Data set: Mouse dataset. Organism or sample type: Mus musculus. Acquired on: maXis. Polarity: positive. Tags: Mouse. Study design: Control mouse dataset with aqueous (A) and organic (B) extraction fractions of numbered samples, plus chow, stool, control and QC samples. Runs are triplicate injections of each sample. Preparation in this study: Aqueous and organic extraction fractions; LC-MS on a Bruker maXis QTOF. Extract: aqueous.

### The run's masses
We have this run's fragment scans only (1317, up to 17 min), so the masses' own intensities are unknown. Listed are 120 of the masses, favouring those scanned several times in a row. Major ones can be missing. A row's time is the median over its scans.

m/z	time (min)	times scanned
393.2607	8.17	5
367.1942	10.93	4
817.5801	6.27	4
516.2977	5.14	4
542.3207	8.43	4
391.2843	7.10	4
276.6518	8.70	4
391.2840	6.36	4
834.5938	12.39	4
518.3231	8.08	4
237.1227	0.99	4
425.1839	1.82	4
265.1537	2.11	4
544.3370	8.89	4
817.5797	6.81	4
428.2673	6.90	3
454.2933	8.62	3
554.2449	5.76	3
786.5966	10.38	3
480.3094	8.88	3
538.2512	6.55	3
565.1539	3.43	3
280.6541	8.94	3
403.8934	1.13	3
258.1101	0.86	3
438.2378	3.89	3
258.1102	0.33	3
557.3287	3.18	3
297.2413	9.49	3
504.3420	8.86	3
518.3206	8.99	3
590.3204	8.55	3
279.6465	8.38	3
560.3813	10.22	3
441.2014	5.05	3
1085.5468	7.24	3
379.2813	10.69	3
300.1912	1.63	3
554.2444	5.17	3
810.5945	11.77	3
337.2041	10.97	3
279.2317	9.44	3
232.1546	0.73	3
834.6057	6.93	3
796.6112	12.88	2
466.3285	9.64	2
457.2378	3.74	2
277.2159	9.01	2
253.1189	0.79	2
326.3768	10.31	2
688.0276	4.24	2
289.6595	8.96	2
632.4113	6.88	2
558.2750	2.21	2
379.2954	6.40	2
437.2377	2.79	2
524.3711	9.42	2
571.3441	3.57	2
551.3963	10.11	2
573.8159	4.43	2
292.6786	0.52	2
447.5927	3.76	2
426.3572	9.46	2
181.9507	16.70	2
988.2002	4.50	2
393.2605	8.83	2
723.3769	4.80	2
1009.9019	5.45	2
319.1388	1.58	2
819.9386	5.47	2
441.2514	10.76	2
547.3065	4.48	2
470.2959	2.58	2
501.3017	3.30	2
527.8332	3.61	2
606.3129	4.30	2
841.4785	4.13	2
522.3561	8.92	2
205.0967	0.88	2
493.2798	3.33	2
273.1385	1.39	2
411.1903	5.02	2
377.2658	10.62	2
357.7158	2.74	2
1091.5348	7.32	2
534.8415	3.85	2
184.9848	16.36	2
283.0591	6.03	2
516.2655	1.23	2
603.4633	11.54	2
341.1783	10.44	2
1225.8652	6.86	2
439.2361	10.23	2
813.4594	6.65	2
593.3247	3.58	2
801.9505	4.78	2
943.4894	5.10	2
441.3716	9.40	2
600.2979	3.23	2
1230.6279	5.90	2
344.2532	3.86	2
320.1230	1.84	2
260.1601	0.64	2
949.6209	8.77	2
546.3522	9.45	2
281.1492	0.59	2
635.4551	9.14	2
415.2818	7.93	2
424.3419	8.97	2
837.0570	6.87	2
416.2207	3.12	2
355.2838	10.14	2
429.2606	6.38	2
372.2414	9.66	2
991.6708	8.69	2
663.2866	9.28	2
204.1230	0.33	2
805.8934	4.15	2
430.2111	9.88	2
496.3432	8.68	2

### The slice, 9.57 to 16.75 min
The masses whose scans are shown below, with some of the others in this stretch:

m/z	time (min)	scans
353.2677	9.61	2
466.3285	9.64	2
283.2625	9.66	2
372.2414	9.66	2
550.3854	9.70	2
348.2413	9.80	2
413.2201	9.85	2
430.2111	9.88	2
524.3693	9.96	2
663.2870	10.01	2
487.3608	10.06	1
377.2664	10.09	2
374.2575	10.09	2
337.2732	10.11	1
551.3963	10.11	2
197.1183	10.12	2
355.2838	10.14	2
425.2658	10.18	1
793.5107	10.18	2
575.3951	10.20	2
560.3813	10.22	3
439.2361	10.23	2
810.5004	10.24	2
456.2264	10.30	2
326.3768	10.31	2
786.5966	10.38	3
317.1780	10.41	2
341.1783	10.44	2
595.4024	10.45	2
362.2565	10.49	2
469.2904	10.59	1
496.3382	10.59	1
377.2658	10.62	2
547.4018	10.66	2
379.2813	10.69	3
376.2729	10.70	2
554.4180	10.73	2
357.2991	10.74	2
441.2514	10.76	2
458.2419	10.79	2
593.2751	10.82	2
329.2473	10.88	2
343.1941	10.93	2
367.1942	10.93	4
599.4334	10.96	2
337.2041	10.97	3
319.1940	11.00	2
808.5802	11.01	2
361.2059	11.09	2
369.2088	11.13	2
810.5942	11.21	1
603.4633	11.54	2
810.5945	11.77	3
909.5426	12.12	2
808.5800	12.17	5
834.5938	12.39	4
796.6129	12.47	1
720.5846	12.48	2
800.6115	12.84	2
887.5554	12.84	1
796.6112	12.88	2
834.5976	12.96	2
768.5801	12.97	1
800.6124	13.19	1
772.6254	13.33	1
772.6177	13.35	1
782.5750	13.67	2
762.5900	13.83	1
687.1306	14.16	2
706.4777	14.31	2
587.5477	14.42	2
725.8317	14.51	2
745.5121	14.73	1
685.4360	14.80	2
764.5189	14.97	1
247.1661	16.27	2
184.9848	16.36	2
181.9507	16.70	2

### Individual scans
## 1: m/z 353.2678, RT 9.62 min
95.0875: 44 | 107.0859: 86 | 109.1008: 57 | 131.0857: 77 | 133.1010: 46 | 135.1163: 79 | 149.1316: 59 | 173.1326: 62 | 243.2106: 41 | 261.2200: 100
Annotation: Likely the lipid MG 18:3 (C21H36O4, [M+H]+).
Fragment ions:
  107.0859: C8H11+
  109.1008: C8H13+
  131.0857: C10H11+
  133.1010: C10H13+
  135.1163: C10H15+
  149.1316: C11H17+
  173.1326: C13H17+
  243.2106: C18H27+
  261.2200: C18H29O+ (loss of C3H8O3)

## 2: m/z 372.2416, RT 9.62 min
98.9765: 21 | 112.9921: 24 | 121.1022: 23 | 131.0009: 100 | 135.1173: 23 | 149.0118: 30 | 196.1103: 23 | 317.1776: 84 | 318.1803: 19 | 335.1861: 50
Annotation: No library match. Formula: undetermined. Fragments with one fitting formula: 135.1173 C10H15+.

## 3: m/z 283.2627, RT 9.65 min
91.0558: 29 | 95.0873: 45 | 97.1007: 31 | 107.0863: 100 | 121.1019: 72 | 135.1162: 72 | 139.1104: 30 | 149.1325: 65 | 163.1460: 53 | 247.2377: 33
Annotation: Likely formula C18H34O2 ([M+H]+, ion C18H35O2+).
Fragment ions:
  97.1007: C7H13+
  107.0863: C8H11+
  121.1019: C9H13+
  135.1162: C10H15+
  149.1325: C11H17+

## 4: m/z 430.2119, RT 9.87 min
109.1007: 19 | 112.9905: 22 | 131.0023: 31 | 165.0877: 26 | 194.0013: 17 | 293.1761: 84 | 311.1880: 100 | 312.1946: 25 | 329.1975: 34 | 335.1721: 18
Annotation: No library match. Formula: undetermined. Fragments with one fitting formula: 109.1007 C8H13+.

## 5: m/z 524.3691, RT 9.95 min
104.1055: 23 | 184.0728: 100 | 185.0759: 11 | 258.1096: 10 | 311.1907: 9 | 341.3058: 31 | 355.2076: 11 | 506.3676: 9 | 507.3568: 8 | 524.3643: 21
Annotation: lysophosphatidylcholine; LPC 18:0; C26H54NO7P; [M+H]+.
Fragment ions:
  184.0728: C5H15NO4P+
  258.1096: C8H21NO6P+
  341.3058: C21H41O3+
  524.3643: precursor

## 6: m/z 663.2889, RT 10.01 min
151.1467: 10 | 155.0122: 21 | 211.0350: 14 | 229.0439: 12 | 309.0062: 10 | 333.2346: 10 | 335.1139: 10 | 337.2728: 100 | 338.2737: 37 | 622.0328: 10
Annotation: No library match. Formula: undetermined.

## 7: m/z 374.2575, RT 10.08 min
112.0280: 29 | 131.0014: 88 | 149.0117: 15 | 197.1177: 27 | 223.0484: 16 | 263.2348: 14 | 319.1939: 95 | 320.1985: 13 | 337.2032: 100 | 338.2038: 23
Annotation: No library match. Formula: undetermined.

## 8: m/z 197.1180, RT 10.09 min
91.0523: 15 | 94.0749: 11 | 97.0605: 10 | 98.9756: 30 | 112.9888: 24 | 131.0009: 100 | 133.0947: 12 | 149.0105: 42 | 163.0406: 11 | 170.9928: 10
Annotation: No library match. Formula: undetermined.

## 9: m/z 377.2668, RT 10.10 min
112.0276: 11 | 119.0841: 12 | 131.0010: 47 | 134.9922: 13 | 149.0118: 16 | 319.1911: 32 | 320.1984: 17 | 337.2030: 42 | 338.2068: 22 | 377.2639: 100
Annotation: Ion formula C21H38NaO4+; adduct and structure open. This ion alone may not settle the call.

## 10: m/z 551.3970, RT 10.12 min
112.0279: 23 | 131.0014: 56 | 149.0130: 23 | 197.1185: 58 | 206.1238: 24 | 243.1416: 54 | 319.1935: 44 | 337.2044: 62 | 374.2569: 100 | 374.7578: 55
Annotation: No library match. Formula: undetermined.

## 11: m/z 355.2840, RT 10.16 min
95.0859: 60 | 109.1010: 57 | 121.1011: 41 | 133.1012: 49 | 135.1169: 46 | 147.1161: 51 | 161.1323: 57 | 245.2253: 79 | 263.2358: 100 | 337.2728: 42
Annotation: Likely formula C21H38O4 ([M+H]+, ion C21H39O4+).
Fragment ions:
  95.0859: C7H11+
  109.1010: C8H13+
  121.1011: C9H13+
  133.1012: C10H13+
  135.1169: C10H15+
  147.1161: C11H15+
  161.1323: C12H17+
  245.2253: C18H29+
  263.2358: C18H31O+ (loss of C3H8O3)
  337.2728: C21H37O3+ (loss of H2O)

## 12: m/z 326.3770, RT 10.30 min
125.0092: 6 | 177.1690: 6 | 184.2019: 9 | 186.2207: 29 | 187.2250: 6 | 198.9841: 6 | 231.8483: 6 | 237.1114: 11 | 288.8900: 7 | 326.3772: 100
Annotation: [M]+ of C22H48N; a weak lead is Didecyl-dimethylammonium, CCCCCCCCCC[N+](C)(C)CCCCCCCCCC or something close to it.

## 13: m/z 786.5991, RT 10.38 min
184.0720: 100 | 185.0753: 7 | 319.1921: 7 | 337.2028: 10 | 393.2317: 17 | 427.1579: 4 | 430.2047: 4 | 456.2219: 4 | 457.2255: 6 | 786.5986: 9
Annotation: Fragments are those of a phosphatidylcholine. Mass fits PC 36:2, C44H84NO8P, as [M+H]+.
Fragment ions:
  184.0720: C5H15NO4P+
  786.5986: precursor

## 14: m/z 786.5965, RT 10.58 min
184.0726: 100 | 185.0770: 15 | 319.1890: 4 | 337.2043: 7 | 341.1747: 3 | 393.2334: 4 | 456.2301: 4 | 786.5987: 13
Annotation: Lipid: PC 36:2 (C44H84NO8P, [M+H]+).
Fragment ions:
  184.0726: C5H15NO4P+
  786.5987: precursor

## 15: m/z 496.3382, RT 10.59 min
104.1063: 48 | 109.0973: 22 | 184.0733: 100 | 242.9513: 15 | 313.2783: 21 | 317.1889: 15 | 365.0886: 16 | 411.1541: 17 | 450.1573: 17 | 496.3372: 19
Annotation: Fragments are those of a lysophosphatidylcholine. Mass fits LPC 16:0, C24H50NO7P, as [M+H]+.
Fragment ions:
  104.1063: C5H14NO+
  184.0733: C5H15NO4P+
  496.3372: precursor

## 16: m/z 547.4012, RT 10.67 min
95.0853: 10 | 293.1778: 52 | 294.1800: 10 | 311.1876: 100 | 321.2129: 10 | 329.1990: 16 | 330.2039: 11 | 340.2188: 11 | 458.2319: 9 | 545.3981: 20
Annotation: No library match. Formula: undetermined. Fragments with one fitting formula: 95.0853 C7H11+.

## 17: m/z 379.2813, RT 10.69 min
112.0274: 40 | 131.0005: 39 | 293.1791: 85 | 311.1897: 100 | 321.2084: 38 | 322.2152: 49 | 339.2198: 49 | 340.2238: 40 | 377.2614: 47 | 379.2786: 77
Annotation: Ion formula C21H40NaO4+; adduct and structure open. This ion alone may not settle the call. Some main peaks are unassigned, so the spectrum may be mixed.

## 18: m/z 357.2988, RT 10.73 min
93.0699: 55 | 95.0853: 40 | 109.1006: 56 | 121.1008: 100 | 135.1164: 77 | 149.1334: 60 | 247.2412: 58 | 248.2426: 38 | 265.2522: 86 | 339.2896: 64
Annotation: Likely formula C21H40O4 ([M+H]+, ion C21H41O4+). Likely class: Glycerolipids.
Fragment ions:
  93.0699: C7H9+
  95.0853: C7H11+
  109.1006: C8H13+
  121.1008: C9H13+
  135.1164: C10H15+
  247.2412: C18H31+
  265.2522: C18H33O+ (loss of C3H8O3)
  339.2896: C21H39O3+ (loss of H2O)

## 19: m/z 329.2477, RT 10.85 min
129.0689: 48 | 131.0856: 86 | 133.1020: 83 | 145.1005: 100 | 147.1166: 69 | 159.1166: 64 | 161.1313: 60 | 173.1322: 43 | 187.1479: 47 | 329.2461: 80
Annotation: Ion formula C22H33O2+; adduct and structure open.
Fragment ions:
  129.0689: C10H9+
  131.0856: C10H11+
  133.1020: C10H13+
  145.1005: C11H13+
  147.1166: C11H15+
  159.1166: C12H15+
  161.1313: C12H17+
  173.1322: C13H17+
  187.1479: C14H19+
  329.2461: precursor

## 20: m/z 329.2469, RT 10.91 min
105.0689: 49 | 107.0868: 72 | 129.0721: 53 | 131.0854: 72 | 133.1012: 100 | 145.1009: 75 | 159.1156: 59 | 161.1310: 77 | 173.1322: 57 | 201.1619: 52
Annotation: Ion formula C22H33O2+; adduct and structure open.
Fragment ions:
  105.0689: C8H9+
  131.0854: C10H11+
  133.1012: C10H13+
  145.1009: C11H13+
  159.1156: C12H15+
  173.1322: C13H17+

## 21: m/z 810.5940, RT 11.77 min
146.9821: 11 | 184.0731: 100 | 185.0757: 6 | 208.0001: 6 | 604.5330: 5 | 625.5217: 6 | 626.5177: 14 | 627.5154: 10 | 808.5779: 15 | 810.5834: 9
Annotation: Likely the lipid PC 38:4 (C46H84NO8P, [M+H]+).
Fragment ions:
  184.0731: C5H15NO4P+
  208.0001: C5H7NO6P+

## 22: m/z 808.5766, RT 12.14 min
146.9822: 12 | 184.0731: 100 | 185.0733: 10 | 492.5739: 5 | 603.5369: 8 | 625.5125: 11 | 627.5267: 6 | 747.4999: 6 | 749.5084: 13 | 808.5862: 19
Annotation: A weak lead: PC 38:6, C46H80NO8P, [M+H]+. The selected precursor is its M+2 isotope peak.

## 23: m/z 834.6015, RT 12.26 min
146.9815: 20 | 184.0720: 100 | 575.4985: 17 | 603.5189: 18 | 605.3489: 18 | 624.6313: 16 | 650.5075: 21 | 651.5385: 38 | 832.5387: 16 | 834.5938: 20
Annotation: A weak lead: PC 40:6, C48H84NO8P, [M+H]+.

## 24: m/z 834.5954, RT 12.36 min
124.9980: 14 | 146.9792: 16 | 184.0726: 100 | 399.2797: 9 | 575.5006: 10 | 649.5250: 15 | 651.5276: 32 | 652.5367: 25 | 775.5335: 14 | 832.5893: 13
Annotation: Likely formula C48H84NO8P ([M+H]+, ion C48H85NO8P+). Likely class: Glycerophospholipids.
Fragment ions:
  184.0726: C5H15NO4P+
  575.5006: C37H67O4+

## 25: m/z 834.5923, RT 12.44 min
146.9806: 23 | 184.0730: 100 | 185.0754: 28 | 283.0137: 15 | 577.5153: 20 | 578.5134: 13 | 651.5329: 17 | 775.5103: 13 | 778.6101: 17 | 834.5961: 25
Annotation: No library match. Formula: undetermined.

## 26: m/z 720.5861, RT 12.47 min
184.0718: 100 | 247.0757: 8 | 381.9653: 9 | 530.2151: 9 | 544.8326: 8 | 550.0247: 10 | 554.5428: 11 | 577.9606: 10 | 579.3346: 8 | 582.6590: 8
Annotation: [M+H]+ of PC O-32:0, C40H82NO7P (rule-based lipid annotation).

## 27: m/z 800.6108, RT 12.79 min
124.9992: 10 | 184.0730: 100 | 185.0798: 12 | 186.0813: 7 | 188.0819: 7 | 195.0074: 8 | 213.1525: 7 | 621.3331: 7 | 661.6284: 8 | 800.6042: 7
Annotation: Likely formula C45H86NO8P ([M+H]+, ion C45H87NO8P+). Likely class: Glycerophospholipids.
Fragment ions:
  124.9992: C2H6O4P+
  184.0730: C5H15NO4P+
  185.0798: C9H13O4+

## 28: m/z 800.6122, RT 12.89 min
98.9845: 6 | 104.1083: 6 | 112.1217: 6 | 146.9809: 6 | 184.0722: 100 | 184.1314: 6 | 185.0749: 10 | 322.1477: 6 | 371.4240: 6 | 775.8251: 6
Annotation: Ion formula probably C45H87NO8P+.
Fragment ions:
  98.9845: H4O4P+
  184.0722: C5H15NO4P+

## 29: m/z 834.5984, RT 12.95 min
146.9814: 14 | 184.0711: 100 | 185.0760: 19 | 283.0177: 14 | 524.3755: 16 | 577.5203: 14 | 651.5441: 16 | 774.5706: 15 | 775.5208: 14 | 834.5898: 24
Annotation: Ion formula probably C48H85NO8P+.

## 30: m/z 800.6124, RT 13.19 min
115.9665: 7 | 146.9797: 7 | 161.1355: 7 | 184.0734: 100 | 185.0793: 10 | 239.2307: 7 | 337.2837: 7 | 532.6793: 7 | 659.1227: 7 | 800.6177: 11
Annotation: Likely formula C45H86NO8P ([M+H]+, ion C45H87NO8P+). Likely class: Glycerophospholipids.
Fragment ions:
  184.0734: C5H15NO4P+
  800.6177: precursor

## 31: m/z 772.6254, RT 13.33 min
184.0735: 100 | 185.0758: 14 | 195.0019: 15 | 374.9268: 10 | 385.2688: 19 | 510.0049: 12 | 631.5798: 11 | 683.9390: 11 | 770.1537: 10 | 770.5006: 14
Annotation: Likely the lipid PC O-36:2 (C44H86NO7P, [M+H]+). A better scan would help confirm this.
Fragment ions:
  184.0735: C5H15NO4P+
  385.2688: C18H42O6P+
  631.5798: C38H80O4P+

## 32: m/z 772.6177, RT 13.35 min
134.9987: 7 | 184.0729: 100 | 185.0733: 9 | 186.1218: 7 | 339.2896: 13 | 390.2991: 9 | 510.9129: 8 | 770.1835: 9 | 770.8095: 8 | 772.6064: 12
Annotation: Likely the lipid PC O-36:2 (C44H86NO7P, [M+H]+).
Fragment ions:
  184.0729: C5H15NO4P+
  339.2896: C21H39O3+
  390.2991: C24H40NO3+

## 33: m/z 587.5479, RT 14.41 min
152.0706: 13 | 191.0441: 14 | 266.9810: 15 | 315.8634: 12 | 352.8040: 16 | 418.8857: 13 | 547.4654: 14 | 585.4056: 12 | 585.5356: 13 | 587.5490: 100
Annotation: Ion formula C36H72N2NaO2+; adduct and structure open. This ion alone may not settle the call. Some main peaks are unassigned, so the spectrum may be mixed.

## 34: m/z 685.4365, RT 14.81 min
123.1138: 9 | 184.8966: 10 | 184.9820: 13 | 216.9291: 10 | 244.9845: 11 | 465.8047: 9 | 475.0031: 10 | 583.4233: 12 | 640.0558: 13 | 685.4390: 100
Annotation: Ion formula probably C42H63NaO4P+. This ion alone may not settle the call.

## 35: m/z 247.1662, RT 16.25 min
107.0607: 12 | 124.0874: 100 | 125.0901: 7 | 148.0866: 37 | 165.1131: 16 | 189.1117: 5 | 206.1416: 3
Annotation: Ion formula probably C12H19N6+.
Fragment ions:
  107.0607: C6H7N2+
  124.0874: C6H10N3+
  148.0866: C8H10N3+ (loss of C4H9N3)
  165.1131: C8H13N4+ (loss of C4H6N2)

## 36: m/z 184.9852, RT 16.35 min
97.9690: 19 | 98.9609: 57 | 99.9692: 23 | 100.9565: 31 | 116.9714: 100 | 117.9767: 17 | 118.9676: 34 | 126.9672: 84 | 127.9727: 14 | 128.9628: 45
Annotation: Likely inorganic or metal-containing ion.

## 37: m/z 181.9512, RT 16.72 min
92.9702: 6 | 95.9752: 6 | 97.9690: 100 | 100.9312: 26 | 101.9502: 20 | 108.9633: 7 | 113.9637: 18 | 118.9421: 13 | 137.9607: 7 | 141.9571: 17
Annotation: Likely inorganic or metal-containing ion.

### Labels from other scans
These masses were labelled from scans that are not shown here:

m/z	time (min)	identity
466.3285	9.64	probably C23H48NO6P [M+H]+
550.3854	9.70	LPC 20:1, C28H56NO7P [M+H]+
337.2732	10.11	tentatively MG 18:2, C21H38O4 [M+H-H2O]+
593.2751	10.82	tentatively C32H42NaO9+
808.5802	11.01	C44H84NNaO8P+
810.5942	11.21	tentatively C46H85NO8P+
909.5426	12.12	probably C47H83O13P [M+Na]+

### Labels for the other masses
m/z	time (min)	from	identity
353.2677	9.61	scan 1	likely MG 18:3, C21H36O4 [M+H]+
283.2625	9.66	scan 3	probably C18H34O2 [M+H]+
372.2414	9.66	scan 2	unlabelled
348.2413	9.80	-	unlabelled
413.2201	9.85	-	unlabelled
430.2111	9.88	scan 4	unlabelled
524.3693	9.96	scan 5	LPC 18:0, C26H54NO7P [M+H]+
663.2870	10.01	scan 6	unlabelled
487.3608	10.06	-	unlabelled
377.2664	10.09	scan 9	probably C21H38NaO4+
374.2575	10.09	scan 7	unlabelled
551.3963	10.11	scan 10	unlabelled
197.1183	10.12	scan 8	unlabelled
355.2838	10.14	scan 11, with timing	probably [M+H]+ of the molecule that gives 337.2732 (tentatively MG 18:2)
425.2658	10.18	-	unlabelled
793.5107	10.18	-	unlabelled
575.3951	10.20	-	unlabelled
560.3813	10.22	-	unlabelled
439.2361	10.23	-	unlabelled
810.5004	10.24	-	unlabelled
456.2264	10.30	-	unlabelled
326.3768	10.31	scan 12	tentatively Didecyl-dimethylammonium or an isomer, C22H48N [M]+, usually a lab contaminant
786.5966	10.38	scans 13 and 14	PC 36:2, C44H84NO8P [M+H]+
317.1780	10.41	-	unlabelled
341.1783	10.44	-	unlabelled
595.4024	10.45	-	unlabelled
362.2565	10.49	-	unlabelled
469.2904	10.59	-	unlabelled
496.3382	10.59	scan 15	LPC 16:0, C24H50NO7P [M+H]+
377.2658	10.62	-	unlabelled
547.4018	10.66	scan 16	unlabelled
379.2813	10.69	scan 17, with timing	probably [M+Na]+ of the molecule that gives 357.2991 (C21H40O4)
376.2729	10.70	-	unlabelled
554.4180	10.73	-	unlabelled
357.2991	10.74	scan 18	probably C21H40O4 [M+H]+
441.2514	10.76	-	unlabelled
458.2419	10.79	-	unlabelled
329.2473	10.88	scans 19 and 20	C22H33O2+
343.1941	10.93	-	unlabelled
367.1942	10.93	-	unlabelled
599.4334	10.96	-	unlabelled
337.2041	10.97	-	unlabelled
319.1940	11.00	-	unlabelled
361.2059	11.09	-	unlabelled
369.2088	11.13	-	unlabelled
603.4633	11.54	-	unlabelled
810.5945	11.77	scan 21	likely PC 38:4, C46H84NO8P [M+H]+
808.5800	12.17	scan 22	perhaps an isotope peak of C46H81NO8P+
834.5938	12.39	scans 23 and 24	tentatively PC 40:6, C48H84NO8P [M+H]+
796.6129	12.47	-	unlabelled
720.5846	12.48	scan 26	PC O-32:0, C40H82NO7P [M+H]+
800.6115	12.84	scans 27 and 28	probably C45H86NO8P [M+H]+
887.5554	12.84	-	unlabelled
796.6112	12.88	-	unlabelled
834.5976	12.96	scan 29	tentatively C48H85NO8P+
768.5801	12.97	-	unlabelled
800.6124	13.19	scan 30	probably C45H86NO8P [M+H]+
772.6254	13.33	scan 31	likely PC O-36:2, C44H86NO7P [M+H]+
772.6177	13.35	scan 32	likely PC O-36:2, C44H86NO7P [M+H]+
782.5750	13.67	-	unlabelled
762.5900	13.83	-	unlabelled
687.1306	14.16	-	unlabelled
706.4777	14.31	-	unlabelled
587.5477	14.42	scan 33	probably C36H72N2NaO2+ (the spectrum may be mixed)
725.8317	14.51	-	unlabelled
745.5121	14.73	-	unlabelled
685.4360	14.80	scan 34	tentatively C42H63NaO4P+
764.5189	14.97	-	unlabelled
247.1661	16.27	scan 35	tentatively C12H19N6+
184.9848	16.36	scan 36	probably an inorganic or metal-containing ion
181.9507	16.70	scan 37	probably an inorganic or metal-containing ion

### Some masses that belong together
- At 10.11 min, 2 masses probably come from one molecule, tentatively MG 18:2 (C21H38O4): 337.2732 [M+H-H2O]+ and 355.2838 [M+H]+.
- At 10.74 min, 2 masses probably come from one molecule, C21H40O4: 357.2991 [M+H]+ and 379.2813 [M+Na]+.